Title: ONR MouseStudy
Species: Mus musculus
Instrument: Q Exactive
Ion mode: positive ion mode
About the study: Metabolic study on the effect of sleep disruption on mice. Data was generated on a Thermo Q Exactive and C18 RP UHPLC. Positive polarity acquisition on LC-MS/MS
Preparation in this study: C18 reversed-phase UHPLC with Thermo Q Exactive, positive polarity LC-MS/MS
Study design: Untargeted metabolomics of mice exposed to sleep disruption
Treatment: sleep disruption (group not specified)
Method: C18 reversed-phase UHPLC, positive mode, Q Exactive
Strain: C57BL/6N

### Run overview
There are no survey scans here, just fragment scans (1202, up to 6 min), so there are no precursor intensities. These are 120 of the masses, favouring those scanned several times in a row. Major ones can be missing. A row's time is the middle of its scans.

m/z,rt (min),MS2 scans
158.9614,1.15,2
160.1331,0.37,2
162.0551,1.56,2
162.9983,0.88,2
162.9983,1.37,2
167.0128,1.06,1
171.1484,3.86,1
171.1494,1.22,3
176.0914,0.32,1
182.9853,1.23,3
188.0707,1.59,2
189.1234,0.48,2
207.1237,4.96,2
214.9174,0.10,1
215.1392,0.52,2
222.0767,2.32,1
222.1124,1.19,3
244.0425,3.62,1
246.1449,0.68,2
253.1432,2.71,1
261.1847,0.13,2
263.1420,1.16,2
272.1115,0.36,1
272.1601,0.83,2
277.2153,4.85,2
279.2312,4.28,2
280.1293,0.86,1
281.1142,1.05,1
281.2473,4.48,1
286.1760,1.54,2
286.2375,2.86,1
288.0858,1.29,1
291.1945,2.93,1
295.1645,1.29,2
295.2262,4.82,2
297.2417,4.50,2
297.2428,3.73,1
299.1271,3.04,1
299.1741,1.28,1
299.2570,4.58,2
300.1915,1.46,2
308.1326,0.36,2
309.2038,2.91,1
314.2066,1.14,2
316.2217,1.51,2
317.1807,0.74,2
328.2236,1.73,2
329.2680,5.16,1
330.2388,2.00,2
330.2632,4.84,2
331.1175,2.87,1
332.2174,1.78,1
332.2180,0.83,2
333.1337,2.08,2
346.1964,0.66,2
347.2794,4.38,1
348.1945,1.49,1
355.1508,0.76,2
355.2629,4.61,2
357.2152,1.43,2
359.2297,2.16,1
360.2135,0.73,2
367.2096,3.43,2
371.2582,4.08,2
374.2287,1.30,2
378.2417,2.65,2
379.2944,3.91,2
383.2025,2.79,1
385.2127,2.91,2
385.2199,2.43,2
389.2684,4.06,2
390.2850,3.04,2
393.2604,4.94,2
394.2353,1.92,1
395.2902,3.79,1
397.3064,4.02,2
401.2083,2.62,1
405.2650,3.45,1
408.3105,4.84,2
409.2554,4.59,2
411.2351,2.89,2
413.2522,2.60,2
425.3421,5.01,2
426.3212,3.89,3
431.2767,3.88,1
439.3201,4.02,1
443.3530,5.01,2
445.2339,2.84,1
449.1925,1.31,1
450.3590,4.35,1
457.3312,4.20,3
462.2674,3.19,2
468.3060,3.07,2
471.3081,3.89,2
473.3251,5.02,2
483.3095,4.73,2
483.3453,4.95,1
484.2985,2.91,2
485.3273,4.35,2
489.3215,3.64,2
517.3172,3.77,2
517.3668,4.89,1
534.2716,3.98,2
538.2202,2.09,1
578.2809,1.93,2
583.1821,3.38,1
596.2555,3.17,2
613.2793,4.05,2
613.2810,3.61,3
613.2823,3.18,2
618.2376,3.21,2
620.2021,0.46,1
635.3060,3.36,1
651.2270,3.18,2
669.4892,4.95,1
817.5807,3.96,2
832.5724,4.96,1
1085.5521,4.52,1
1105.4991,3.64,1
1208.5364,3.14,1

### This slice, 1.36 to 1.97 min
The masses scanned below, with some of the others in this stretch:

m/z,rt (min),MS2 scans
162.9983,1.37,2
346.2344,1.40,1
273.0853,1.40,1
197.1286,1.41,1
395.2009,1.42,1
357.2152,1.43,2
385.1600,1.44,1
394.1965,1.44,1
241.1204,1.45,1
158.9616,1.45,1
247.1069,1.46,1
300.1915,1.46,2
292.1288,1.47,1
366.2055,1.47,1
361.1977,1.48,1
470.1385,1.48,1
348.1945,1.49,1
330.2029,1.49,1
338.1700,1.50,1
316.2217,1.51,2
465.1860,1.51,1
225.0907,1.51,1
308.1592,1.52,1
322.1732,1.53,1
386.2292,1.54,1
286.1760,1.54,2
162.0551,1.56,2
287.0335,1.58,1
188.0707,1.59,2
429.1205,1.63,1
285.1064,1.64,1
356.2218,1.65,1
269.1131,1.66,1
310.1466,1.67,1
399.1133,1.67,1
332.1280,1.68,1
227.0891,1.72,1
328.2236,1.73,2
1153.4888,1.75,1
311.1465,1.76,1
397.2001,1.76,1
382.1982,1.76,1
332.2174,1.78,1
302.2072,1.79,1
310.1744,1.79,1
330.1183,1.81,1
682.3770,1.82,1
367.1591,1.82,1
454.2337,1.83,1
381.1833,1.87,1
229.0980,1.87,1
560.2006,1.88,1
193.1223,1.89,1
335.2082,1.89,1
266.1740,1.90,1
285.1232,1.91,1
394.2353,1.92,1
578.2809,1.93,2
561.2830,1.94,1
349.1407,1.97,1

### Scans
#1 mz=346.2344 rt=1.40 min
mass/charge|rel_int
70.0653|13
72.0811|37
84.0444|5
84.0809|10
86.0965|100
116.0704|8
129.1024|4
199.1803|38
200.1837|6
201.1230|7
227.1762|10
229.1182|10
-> Tentatively Leu-Thr-Ile, CCC(C)C(NC(=O)C(NC(=O)C(N)CC(C)C)C(C)O)C(=O)O or a related isomer (C16H31N3O5, [M+H]+). Class: Polypeptides.
Peaks: 229.1182 C10H17N2O4+ (loss of C6H15NO); 227.1762 C12H23N2O2+ (loss of C4H9NO3); 201.1230 C9H17N2O3+ (loss of C7H15NO2); 199.1803 C11H23N2O+ (loss of C5H9NO4); 129.1024 C6H13N2O+; 116.0704 C5H10NO2+; 86.0965 C5H12N+; 84.0809 C5H10N+; 84.0444 C4H6NO+; 72.0811 C4H10N+; 70.0653 C4H8N+

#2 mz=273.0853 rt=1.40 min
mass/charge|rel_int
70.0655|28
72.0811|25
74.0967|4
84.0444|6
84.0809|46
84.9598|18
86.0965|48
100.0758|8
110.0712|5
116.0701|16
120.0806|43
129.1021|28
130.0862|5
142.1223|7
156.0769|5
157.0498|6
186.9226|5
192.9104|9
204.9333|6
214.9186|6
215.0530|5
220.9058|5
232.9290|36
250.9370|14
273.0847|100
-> Small ions: 120.0806 C8H10N+, 116.0701 C5H10NO2+, 86.0965 C5H12N+, 84.0809 C5H10N+, 84.0444 C4H6NO+, 74.0967 C4H12N+, 72.0811 C4H10N+, 70.0655 C4H8N+. Formula: undetermined. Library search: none.

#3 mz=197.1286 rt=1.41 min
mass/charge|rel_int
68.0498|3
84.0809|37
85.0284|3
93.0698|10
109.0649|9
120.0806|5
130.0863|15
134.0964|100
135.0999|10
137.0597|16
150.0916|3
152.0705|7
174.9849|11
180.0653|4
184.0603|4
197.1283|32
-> Tentatively alpha-Amino-1H-pyrrole-1-hexanoic acid, NC(CCCCn1cccc1)C(=O)O (C10H16N2O2, [M+H]+). Class: Carboxylic acids and derivatives.
Peaks: 197.1283 precursor; 152.0705 C8H10NO2+ (loss of C2H7N); 137.0597 C8H9O2+ (loss of C2H8N2); 134.0964 C9H12N+ (loss of CH5NO2); 130.0863 C6H12NO2+ (loss of C4H5N); 120.0806 C8H10N+ (loss of C2H7NO2); 109.0649 C7H9O+ (loss of C3H8N2O); 93.0698 C7H9+ (loss of C3H8N2O2); 84.0809 C5H10N+ (loss of C5H7NO2)
Possible structures for C10H16N2O2 [M+H]+ (probability): alpha-Amino-1H-pyrrole-1-hexanoic acid, NC(CCCCn1cccc1)C(=O)O 0.60; Amyclenomycin, NC1C=CC(CCC(N)C(=O)O)C=C1 0.06; none of these 0.34

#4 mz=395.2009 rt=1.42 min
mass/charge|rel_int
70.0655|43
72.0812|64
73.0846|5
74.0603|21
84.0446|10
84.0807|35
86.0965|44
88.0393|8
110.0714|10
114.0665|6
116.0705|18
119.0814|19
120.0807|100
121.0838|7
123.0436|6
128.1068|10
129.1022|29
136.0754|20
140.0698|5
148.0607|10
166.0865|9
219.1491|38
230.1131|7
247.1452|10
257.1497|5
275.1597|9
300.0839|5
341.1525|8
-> Likely formula C19H27N3O6 ([M+H]+, ion C19H28N3O6+). What was isolated is the M+1 isotope of that ion.

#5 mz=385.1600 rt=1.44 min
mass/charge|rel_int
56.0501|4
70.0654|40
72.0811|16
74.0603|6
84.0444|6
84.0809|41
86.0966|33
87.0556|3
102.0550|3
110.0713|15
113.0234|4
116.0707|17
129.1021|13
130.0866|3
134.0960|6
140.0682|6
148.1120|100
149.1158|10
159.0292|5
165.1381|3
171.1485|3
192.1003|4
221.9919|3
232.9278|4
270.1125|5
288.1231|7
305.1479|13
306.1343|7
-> Tentative composition C17H25N2O8+. The call may need more than this one scan.
Peaks: 306.1343 C16H20NO5+ (loss of CH5NO3); 305.1479 C16H21N2O4+ (loss of CH4O4); 288.1231 C16H18NO4+; 270.1125 C16H16NO3+; 159.0292 C6H7O5+; 148.1120 C10H14N+; 134.0960 C9H12N+; 129.1021 C6H13N2O+; 116.0707 C5H10NO2+; 113.0234 C5H5O3+; 86.0966 C5H12N+; 84.0809 C5H10N+; 84.0444 C4H6NO+; 74.0603 C3H8NO+; 72.0811 C4H10N+; 70.0654 C4H8N+; 56.0501 C3H6N+
Possible structures for C17H24N2O8 [M+H]+ (probability): O=C(CNCC(=O)C(O)C(O)C(O)CO)NC(Cc1ccccc1)C(=O)O (in silico) 0.08; O=C(CNC1C(O)OC(CO)C(O)C1O)NC(Cc1ccccc1)C(=O)O (in silico) 0.03; none of these 0.89

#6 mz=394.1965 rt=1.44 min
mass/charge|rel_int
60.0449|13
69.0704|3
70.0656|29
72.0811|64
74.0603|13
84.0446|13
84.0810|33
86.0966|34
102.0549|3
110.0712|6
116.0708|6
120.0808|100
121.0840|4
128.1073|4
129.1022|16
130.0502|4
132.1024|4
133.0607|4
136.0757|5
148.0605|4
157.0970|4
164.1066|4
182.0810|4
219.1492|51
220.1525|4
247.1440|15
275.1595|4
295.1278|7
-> Tentatively Val-Phe-Glu, CC(C)C(N)C(=O)NC(Cc1ccccc1)C(=O)NC(CCC(=O)O)C(=O)O or a related isomer (C19H27N3O6, [M+H]+).
Peaks: 295.1278 C14H19N2O5+ (loss of C5H9NO); 275.1595 C12H23N2O5+ (loss of C7H5NO); 247.1440 C14H19N2O2+ (loss of C5H9NO4); 219.1492 C13H19N2O+ (loss of C6H9NO5); 164.1066 C10H14NO+; 148.0605 C5H10NO4+; 136.0757 C8H10NO+; 133.0607 C4H9N2O3+; 130.0502 C5H8NO3+; 129.1022 C6H13N2O+; 128.1073 C7H14NO+; 120.0808 C8H10N+; 116.0708 C5H10NO2+; 110.0712 C5H8N3+; 86.0966 C5H12N+; 84.0810 C5H10N+; 84.0446 C4H6NO+; 74.0603 C3H8NO+; 72.0811 C4H10N+; 70.0656 C4H8N+; 60.0449 C2H6NO+

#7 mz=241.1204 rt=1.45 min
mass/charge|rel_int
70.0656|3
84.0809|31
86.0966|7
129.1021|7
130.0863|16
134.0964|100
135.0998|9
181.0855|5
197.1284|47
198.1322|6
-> Small ions: 134.0964 C9H12N+, 86.0966 C5H12N+, 84.0809 C5H10N+. Formula: undetermined. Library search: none.

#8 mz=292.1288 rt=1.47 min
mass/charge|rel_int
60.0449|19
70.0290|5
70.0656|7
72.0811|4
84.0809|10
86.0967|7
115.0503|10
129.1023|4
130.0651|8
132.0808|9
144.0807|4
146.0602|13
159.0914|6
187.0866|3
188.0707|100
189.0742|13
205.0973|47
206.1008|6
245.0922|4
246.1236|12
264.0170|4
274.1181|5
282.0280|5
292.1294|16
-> Likely NC(CO)C(=O)NC(Cc1c[nH]c2ccccc12)C(=O)O or a close isomer (C14H17N3O4, [M+H]+). Class: Carboxylic acids and derivatives.
Peaks: 292.1294 precursor; 274.1181 C14H16N3O3+ (loss of H2O); 246.1236 C13H16N3O2+ (loss of CH2O2); 205.0973 C11H13N2O2+ (loss of C3H5NO2); 188.0707 C11H10NO2+ (loss of C3H8N2O2); 159.0914 C10H11N2+ (loss of C4H7NO4); 146.0602 C9H8NO+ (loss of C5H10N2O3); 144.0807 C10H10N+ (loss of C4H8N2O4); 132.0808 C9H10N+ (loss of C5H8N2O4); 130.0651 C9H8N+ (loss of C5H10N2O4); 115.0503 C4H7N2O2+ (loss of C10H11NO2); 86.0967 C5H12N+; 84.0809 C5H10N+; 70.0656 C4H8N+; 70.0290 C3H4NO+; 60.0449 C2H6NO+

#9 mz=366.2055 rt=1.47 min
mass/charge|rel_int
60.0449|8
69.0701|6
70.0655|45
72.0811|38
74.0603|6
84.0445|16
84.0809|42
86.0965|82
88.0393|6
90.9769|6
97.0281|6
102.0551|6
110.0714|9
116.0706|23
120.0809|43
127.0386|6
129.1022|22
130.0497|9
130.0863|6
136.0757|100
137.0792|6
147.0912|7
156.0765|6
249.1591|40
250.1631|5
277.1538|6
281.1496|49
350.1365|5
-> Tentative composition C15H32N3O5S+. Another ion of the same compound would help confirm this.
Peaks: 249.1591 C14H21N2O2+; 156.0765 C6H10N3O2+; 147.0912 C9H11N2+; 136.0757 C8H10NO+; 130.0863 C6H12NO2+; 130.0497 C5H8NO3+; 129.1022 C6H13N2O+; 127.0386 C6H7O3+; 120.0809 C8H10N+; 116.0706 C5H10NO2+; 110.0714 C5H8N3+; 102.0551 C4H8NO2+; 97.0281 C5H5O2+; 88.0393 C3H6NO2+; 86.0965 C5H12N+; 84.0809 C5H10N+; 84.0445 C4H6NO+; 74.0603 C3H8NO+; 72.0811 C4H10N+; 70.0655 C4H8N+; 69.0701 C5H9+; 60.0449 C2H6NO+

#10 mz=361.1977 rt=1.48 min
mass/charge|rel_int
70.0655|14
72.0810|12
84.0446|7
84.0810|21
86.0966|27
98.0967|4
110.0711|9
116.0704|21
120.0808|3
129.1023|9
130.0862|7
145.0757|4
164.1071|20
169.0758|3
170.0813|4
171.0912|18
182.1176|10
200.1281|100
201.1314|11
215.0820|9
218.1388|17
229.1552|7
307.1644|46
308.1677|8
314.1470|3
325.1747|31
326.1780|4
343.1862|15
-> Likely formula C16H28N2O7 ([M+H]+, ion C16H29N2O7+). Class: Carboxylic acids and derivatives.
Peaks: 343.1862 C16H27N2O6+ (loss of H2O); 325.1747 C16H25N2O5+ (loss of 2 H2O); 307.1644 C16H23N2O4+ (loss of 3 H2O); 229.1552 C11H21N2O3+ (loss of C5H8O4); 218.1388 C10H20NO4+ (loss of C6H9NO3); 200.1281 C10H18NO3+ (loss of C6H11NO4); 182.1176 C10H16NO2+ (loss of C6H13NO5); 171.0912 C11H11N2+; 164.1071 C10H14NO+ (loss of C6H15NO6); 130.0862 C6H12NO2+; 129.1023 C6H13N2O+; 116.0704 C5H10NO2+; 86.0966 C5H12N+; 84.0810 C5H10N+; 84.0446 C4H6NO+; 72.0810 C4H10N+; 70.0655 C4H8N+

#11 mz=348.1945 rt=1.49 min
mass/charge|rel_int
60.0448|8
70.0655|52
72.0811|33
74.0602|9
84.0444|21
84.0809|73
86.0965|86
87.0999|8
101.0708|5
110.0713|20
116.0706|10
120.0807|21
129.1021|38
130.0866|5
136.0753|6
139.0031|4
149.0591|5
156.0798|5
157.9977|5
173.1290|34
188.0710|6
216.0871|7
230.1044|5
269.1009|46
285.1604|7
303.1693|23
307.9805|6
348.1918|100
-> Small ions: 120.0807 C8H10N+, 116.0706 C5H10NO2+, 101.0708 C4H9N2O+, 86.0965 C5H12N+, 84.0809 C5H10N+, 84.0444 C4H6NO+, 74.0602 C3H8NO+, 72.0811 C4H10N+, 70.0655 C4H8N+, 60.0448 C2H6NO+. Formula: undetermined. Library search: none.

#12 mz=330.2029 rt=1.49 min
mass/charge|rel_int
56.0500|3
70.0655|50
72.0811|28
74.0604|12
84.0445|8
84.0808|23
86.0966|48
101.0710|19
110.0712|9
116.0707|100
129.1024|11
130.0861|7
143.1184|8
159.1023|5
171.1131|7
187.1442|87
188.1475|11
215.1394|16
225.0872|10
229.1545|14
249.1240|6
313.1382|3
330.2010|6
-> Likely formula C15H27N3O5 ([M+H]+, ion C15H28N3O5+). Class: Carboxylic acids and derivatives.
Peaks: 330.2010 precursor; 249.1240 C13H17N2O3+; 229.1545 C11H21N2O3+ (loss of C4H7NO2); 215.1394 C10H19N2O3+ (loss of C5H9NO2); 187.1442 C9H19N2O2+ (loss of C6H9NO3); 171.1131 C8H15N2O2+ (loss of C7H13NO3); 159.1023 C8H15O3+ (loss of C7H13N3O2); 143.1184 C7H15N2O+ (loss of C8H13NO4); 130.0861 C6H12NO2+; 129.1024 C6H13N2O+; 116.0707 C5H10NO2+; 110.0712 C5H8N3+; 101.0710 C4H9N2O+; 86.0966 C5H12N+; 84.0808 C5H10N+; 84.0445 C4H6NO+; 74.0604 C3H8NO+; 72.0811 C4H10N+; 70.0655 C4H8N+
Possible structures for C15H27N3O5 [M+H]+ (probability): Thr-Ile-Pro, CCC(C)C(NC(=O)C(N)C(C)O)C(=O)N1CCCC1C(=O)O 0.17; Thr-Leu-Pro, CC(C)CC(NC(=O)C(N)C(C)O)C(=O)N1CCCC1C(=O)O 0.09; none of these 0.74

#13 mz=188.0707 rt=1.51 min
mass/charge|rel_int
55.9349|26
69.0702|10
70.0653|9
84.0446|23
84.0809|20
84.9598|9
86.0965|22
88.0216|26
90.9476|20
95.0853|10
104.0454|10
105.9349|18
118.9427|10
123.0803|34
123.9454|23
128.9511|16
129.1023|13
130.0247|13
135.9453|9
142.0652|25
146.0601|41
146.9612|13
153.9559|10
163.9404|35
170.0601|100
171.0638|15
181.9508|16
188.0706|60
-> Ion formula C11H10NO2+; adduct and structure open. Possibly formed in the source. Some main peaks are unassigned, so the spectrum may be mixed.

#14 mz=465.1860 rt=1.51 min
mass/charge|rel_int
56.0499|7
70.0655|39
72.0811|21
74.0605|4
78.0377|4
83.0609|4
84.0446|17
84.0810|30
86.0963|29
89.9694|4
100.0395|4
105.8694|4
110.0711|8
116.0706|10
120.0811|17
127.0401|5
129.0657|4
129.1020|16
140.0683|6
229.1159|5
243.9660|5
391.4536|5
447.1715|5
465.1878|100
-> Small ions: 129.0657 C5H9N2O2+, 120.0811 C8H10N+, 116.0706 C5H10NO2+, 100.0395 C4H6NO2+, 86.0963 C5H12N+, 84.0810 C5H10N+, 84.0446 C4H6NO+, 83.0609 C4H7N2+, 74.0605 C3H8NO+, 72.0811 C4H10N+, 70.0655 C4H8N+, 56.0499 C3H6N+. Formula: undetermined. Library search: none.

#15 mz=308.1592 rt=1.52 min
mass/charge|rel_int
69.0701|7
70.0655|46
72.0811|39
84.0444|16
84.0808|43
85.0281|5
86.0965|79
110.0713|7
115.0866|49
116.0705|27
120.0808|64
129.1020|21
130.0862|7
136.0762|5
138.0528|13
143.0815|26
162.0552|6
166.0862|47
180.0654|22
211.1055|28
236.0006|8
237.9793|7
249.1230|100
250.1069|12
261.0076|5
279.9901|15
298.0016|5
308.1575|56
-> Likely formula C13H23N3O4 ([M+Na]+, ion C13H23N3NaO4+).
Peaks: 308.1575 precursor; 249.1230 C13H17N2O3+; 211.1055 C8H16N2NaO3+ (loss of C5H7NO); 180.0654 C9H10NO3+; 166.0862 C9H12NO2+ (loss of C4H11N2NaO2); 162.0552 C9H8NO2+; 143.0815 C6H11N2O2+ (loss of C7H12NNaO2); 138.0528 C5H9NNaO2+ (loss of C8H14N2O2); 136.0762 C8H10NO+ (loss of C5H13N2NaO3); 130.0862 C6H12NO2+ (loss of C7H11N2NaO2); 129.1020 C6H13N2O+ (loss of C7H10NNaO3); 120.0808 C8H10N+ (loss of C5H13N2NaO4); 116.0705 C5H10NO2+ (loss of C8H13N2NaO2); 115.0866 C5H11N2O+ (loss of C8H12NNaO3); 110.0713 C5H8N3+ (loss of C8H15NaO4); 86.0965 C5H12N+; 85.0281 C4H5O2+; 84.0808 C5H10N+; 84.0444 C4H6NO+; 72.0811 C4H10N+; 70.0655 C4H8N+; 69.0701 C5H9+

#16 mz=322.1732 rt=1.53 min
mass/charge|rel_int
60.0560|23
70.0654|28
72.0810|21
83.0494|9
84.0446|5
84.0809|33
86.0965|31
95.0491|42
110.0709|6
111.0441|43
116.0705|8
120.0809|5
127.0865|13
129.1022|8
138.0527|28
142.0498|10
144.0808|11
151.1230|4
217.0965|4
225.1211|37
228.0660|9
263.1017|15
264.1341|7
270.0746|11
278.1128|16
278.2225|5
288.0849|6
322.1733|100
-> Likely formula C14H25N3O4 ([M+Na]+, ion C14H25N3NaO4+).
Peaks: 322.1733 precursor; 278.1128 C11H17N3NaO4+ (loss of C3H8); 263.1017 C11H16N2NaO4+ (loss of C3H9N); 225.1211 C9H18N2NaO3+ (loss of C5H7NO); 217.0965 C12H13N2O2+; 151.1230 C9H15N2+ (loss of C5H10NNaO4); 144.0808 C10H10N+; 142.0498 C6H8NO3+ (loss of C8H17N2NaO); 138.0527 C5H9NNaO2+ (loss of C9H16N2O2); 129.1022 C6H13N2O+ (loss of C8H12NNaO3); 127.0865 C6H11N2O+ (loss of C8H14NNaO3); 120.0809 C8H10N+; 116.0705 C5H10NO2+; 111.0441 C6H7O2+; 110.0709 C5H8N3+; 95.0491 C6H7O+; 86.0965 C5H12N+; 84.0809 C5H10N+; 84.0446 C4H6NO+; 83.0494 C5H7O+; 72.0810 C4H10N+; 70.0654 C4H8N+

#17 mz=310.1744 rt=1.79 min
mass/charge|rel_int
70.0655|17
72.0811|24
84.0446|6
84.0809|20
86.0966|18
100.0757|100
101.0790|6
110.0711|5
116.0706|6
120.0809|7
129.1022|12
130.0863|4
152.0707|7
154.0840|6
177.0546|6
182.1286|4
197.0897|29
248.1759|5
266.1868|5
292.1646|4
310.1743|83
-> Tentative composition C13H25N3NaO4+.
Peaks: 310.1743 precursor; 197.0897 C7H14N2NaO3+ (loss of C6H11NO); 154.0840 C6H13NNaO2+ (loss of C7H12N2O2); 152.0707 C8H10NO2+; 129.1022 C6H13N2O+ (loss of C7H12NNaO3); 120.0809 C8H10N+; 116.0706 C5H10NO2+ (loss of C8H15N2NaO2); 110.0711 C5H8N3+; 100.0757 C5H10NO+; 86.0966 C5H12N+; 84.0809 C5H10N+; 84.0446 C4H6NO+; 72.0811 C4H10N+; 70.0655 C4H8N+

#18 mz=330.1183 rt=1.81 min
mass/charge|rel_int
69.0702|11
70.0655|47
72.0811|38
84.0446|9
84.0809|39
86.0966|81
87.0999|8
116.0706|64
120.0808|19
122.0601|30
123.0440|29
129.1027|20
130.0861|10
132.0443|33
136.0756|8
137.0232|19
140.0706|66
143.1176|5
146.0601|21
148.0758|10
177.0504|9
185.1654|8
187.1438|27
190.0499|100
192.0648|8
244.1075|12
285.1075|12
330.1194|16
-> Small ions: 129.1027 C6H13N2O+, 120.0808 C8H10N+, 116.0706 C5H10NO2+, 86.0966 C5H12N+, 84.0809 C5H10N+, 84.0446 C4H6NO+, 72.0811 C4H10N+, 70.0655 C4H8N+, 69.0702 C5H9+. Formula: undetermined. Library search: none.

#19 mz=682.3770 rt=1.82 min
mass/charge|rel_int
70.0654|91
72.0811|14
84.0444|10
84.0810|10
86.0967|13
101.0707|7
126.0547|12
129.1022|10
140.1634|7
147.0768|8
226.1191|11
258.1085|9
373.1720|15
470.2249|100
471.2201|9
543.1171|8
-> Small ions: 101.0707 C4H9N2O+, 86.0967 C5H12N+, 84.0810 C5H10N+, 84.0444 C4H6NO+, 72.0811 C4H10N+, 70.0654 C4H8N+. Formula: undetermined. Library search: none.

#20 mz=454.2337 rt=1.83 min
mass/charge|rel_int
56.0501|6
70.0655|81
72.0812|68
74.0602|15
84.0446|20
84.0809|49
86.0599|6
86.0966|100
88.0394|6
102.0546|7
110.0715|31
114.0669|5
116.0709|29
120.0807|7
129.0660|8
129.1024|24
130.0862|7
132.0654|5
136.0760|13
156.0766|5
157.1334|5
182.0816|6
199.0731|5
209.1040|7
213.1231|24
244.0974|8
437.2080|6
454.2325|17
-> Tentative formulas, best first: C25H32N3O5+ 0.70; C22H36N3O5S+ 0.08. The first would be C25H31N3O5 as [M+H]+. Assuming C25H32N3O5+: assigned ions: 437.2080 C25H29N2O5+, 244.0974 C14H14NO3+, 213.1231 C10H17N2O3+, 182.0816 C9H12NO3+, 157.1334 C8H17N2O+, 156.0766 C6H10N3O2+, 136.0760 C8H10NO+, 132.0654 C5H10NO3+, 130.0862 C6H12NO2+, 129.1024 C6H13N2O+, 129.0660 C5H9N2O2+, 120.0807 C8H10N+, 116.0709 C5H10NO2+, 114.0669 C4H8N3O+, 110.0715 C5H8N3+, 102.0546 C4H8NO2+, 88.0394 C3H6NO2+, 86.0966 C5H12N+, 86.0599 C4H8NO+, 84.0809 C5H10N+, 84.0446 C4H6NO+, 74.0602 C3H8NO+, 72.0812 C4H10N+, 70.0655 C4H8N+, 56.0501 C3H6N+. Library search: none.

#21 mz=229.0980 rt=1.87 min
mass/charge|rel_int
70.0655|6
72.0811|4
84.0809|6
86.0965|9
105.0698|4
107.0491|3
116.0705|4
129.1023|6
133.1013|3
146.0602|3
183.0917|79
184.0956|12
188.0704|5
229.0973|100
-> Tentative composition C13H13N2O2+.
Peaks: 229.0973 precursor; 188.0704 C11H10NO2+ (loss of C2H3N); 183.0917 C12H11N2+ (loss of CH2O2); 133.1013 C10H13+ (loss of C3N2O2); 107.0491 C7H7O+ (loss of C6H6N2O); 105.0698 C8H9+ (loss of C5H4N2O2); 70.0655 C4H8N+ (loss of C9H5NO2)
Possible structures for C13H12N2O2 [M+H]+ (probability): CC1=NC(C(=O)O)Cc2c1[nH]c1ccccc21 0.32; none of these 0.68

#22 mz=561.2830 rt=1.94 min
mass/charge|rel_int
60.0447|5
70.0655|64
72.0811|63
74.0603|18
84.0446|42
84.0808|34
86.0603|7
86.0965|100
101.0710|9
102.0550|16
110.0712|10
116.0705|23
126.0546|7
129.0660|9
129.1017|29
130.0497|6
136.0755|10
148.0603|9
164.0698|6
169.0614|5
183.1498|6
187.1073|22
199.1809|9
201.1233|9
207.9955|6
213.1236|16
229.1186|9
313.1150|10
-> Likely formula C23H40N6O10 ([M+H]+, ion C23H41N6O10+). This scan alone may not settle the call.
Peaks: 213.1236 C10H17N2O3+; 201.1233 C9H17N2O3+; 199.1809 C11H23N2O+; 187.1073 C8H15N2O3+; 183.1498 C10H19N2O+; 169.0614 C7H9N2O3+; 164.0698 C9H10NO2+; 148.0603 C5H10NO4+; 136.0755 C8H10NO+; 130.0497 C5H8NO3+; 129.1017 C6H13N2O+; 129.0660 C5H9N2O2+; 126.0546 C6H8NO2+; 116.0705 C5H10NO2+; 110.0712 C5H8N3+; 102.0550 C4H8NO2+; 101.0710 C4H9N2O+; 86.0965 C5H12N+; 86.0603 C4H8NO+; 84.0808 C5H10N+; 84.0446 C4H6NO+; 74.0603 C3H8NO+; 72.0811 C4H10N+; 70.0655 C4H8N+; 60.0447 C2H6NO+

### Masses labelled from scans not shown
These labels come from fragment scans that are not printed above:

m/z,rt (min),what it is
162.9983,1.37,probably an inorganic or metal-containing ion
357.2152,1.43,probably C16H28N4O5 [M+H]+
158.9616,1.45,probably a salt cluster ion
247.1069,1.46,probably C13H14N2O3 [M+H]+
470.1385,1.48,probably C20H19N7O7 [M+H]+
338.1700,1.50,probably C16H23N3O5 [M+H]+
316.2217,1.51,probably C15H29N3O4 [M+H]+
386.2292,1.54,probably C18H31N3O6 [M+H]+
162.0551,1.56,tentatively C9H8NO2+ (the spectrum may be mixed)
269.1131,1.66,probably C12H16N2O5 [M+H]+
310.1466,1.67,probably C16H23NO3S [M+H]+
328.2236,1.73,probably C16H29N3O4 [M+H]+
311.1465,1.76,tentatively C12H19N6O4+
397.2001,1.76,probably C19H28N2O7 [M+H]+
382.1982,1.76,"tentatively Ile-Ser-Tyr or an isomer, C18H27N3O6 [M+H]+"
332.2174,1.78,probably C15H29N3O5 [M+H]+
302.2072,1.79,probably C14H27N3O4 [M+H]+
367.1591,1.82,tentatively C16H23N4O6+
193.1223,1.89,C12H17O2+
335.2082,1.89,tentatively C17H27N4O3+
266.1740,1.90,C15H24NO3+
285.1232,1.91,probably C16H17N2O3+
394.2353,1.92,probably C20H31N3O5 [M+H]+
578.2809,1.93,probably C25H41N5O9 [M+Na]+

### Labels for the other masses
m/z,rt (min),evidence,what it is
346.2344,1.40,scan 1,"tentatively Leu-Thr-Ile or an isomer, C16H31N3O5 [M+H]+"
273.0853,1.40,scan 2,unlabelled
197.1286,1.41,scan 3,"tentatively alpha-Amino-1H-pyrrole-1-hexanoic acid, C10H16N2O2 [M+H]+"
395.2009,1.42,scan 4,perhaps an isotope peak of C19H28N3O6+
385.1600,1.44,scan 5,tentatively C17H25N2O8+
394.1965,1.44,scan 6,"tentatively Val-Phe-Glu or an isomer, C19H27N3O6 [M+H]+"
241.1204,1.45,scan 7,unlabelled
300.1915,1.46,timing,probably [M+H]+ of the molecule that gives 322.1732 (C14H25N3O4)
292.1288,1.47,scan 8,"likely NC(CO)C(=O)NC(Cc1c[nH]c2ccccc12)C(=O)O or an isomer, C14H17N3O4 [M+H]+"
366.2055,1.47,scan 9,tentatively C15H32N3O5S+
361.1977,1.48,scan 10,probably C16H28N2O7 [M+H]+
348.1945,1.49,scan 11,unlabelled
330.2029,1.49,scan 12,probably C15H27N3O5 [M+H]+
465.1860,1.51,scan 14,unlabelled
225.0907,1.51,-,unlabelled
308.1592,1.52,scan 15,probably C13H23N3O4 [M+Na]+
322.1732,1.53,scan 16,probably C14H25N3O4 [M+Na]+
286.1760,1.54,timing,probably [M+H]+ of the molecule that gives 308.1592 (C13H23N3O4)
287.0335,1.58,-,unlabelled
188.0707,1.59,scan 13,probably C11H10NO2+ (the spectrum may be mixed)
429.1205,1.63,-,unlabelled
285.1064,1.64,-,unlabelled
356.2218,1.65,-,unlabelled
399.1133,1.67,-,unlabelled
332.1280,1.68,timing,probably [M+Na]+ of the molecule that gives 310.1466 (C16H23NO3S)
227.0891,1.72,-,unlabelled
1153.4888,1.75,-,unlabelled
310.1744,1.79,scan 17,tentatively C13H25N3NaO4+
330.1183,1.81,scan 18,unlabelled
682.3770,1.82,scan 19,unlabelled
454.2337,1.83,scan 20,unlabelled
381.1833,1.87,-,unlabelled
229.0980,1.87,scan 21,tentatively C13H13N2O2+
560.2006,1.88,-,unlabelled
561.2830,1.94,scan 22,probably C23H40N6O10 [M+H]+
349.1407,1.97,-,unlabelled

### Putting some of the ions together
- At 1.52 min, 2 masses probably come from one molecule, C13H23N3O4: 308.1592 [M+Na]+ and 286.1760 [M+H]+.
- At 1.53 min, 2 masses probably come from one molecule, C14H25N3O4: 322.1732 [M+Na]+ and 300.1915 [M+H]+.
- At 1.67 min, 2 masses probably come from one molecule, C16H23NO3S: 310.1466 [M+H]+ and 332.1280 [M+Na]+.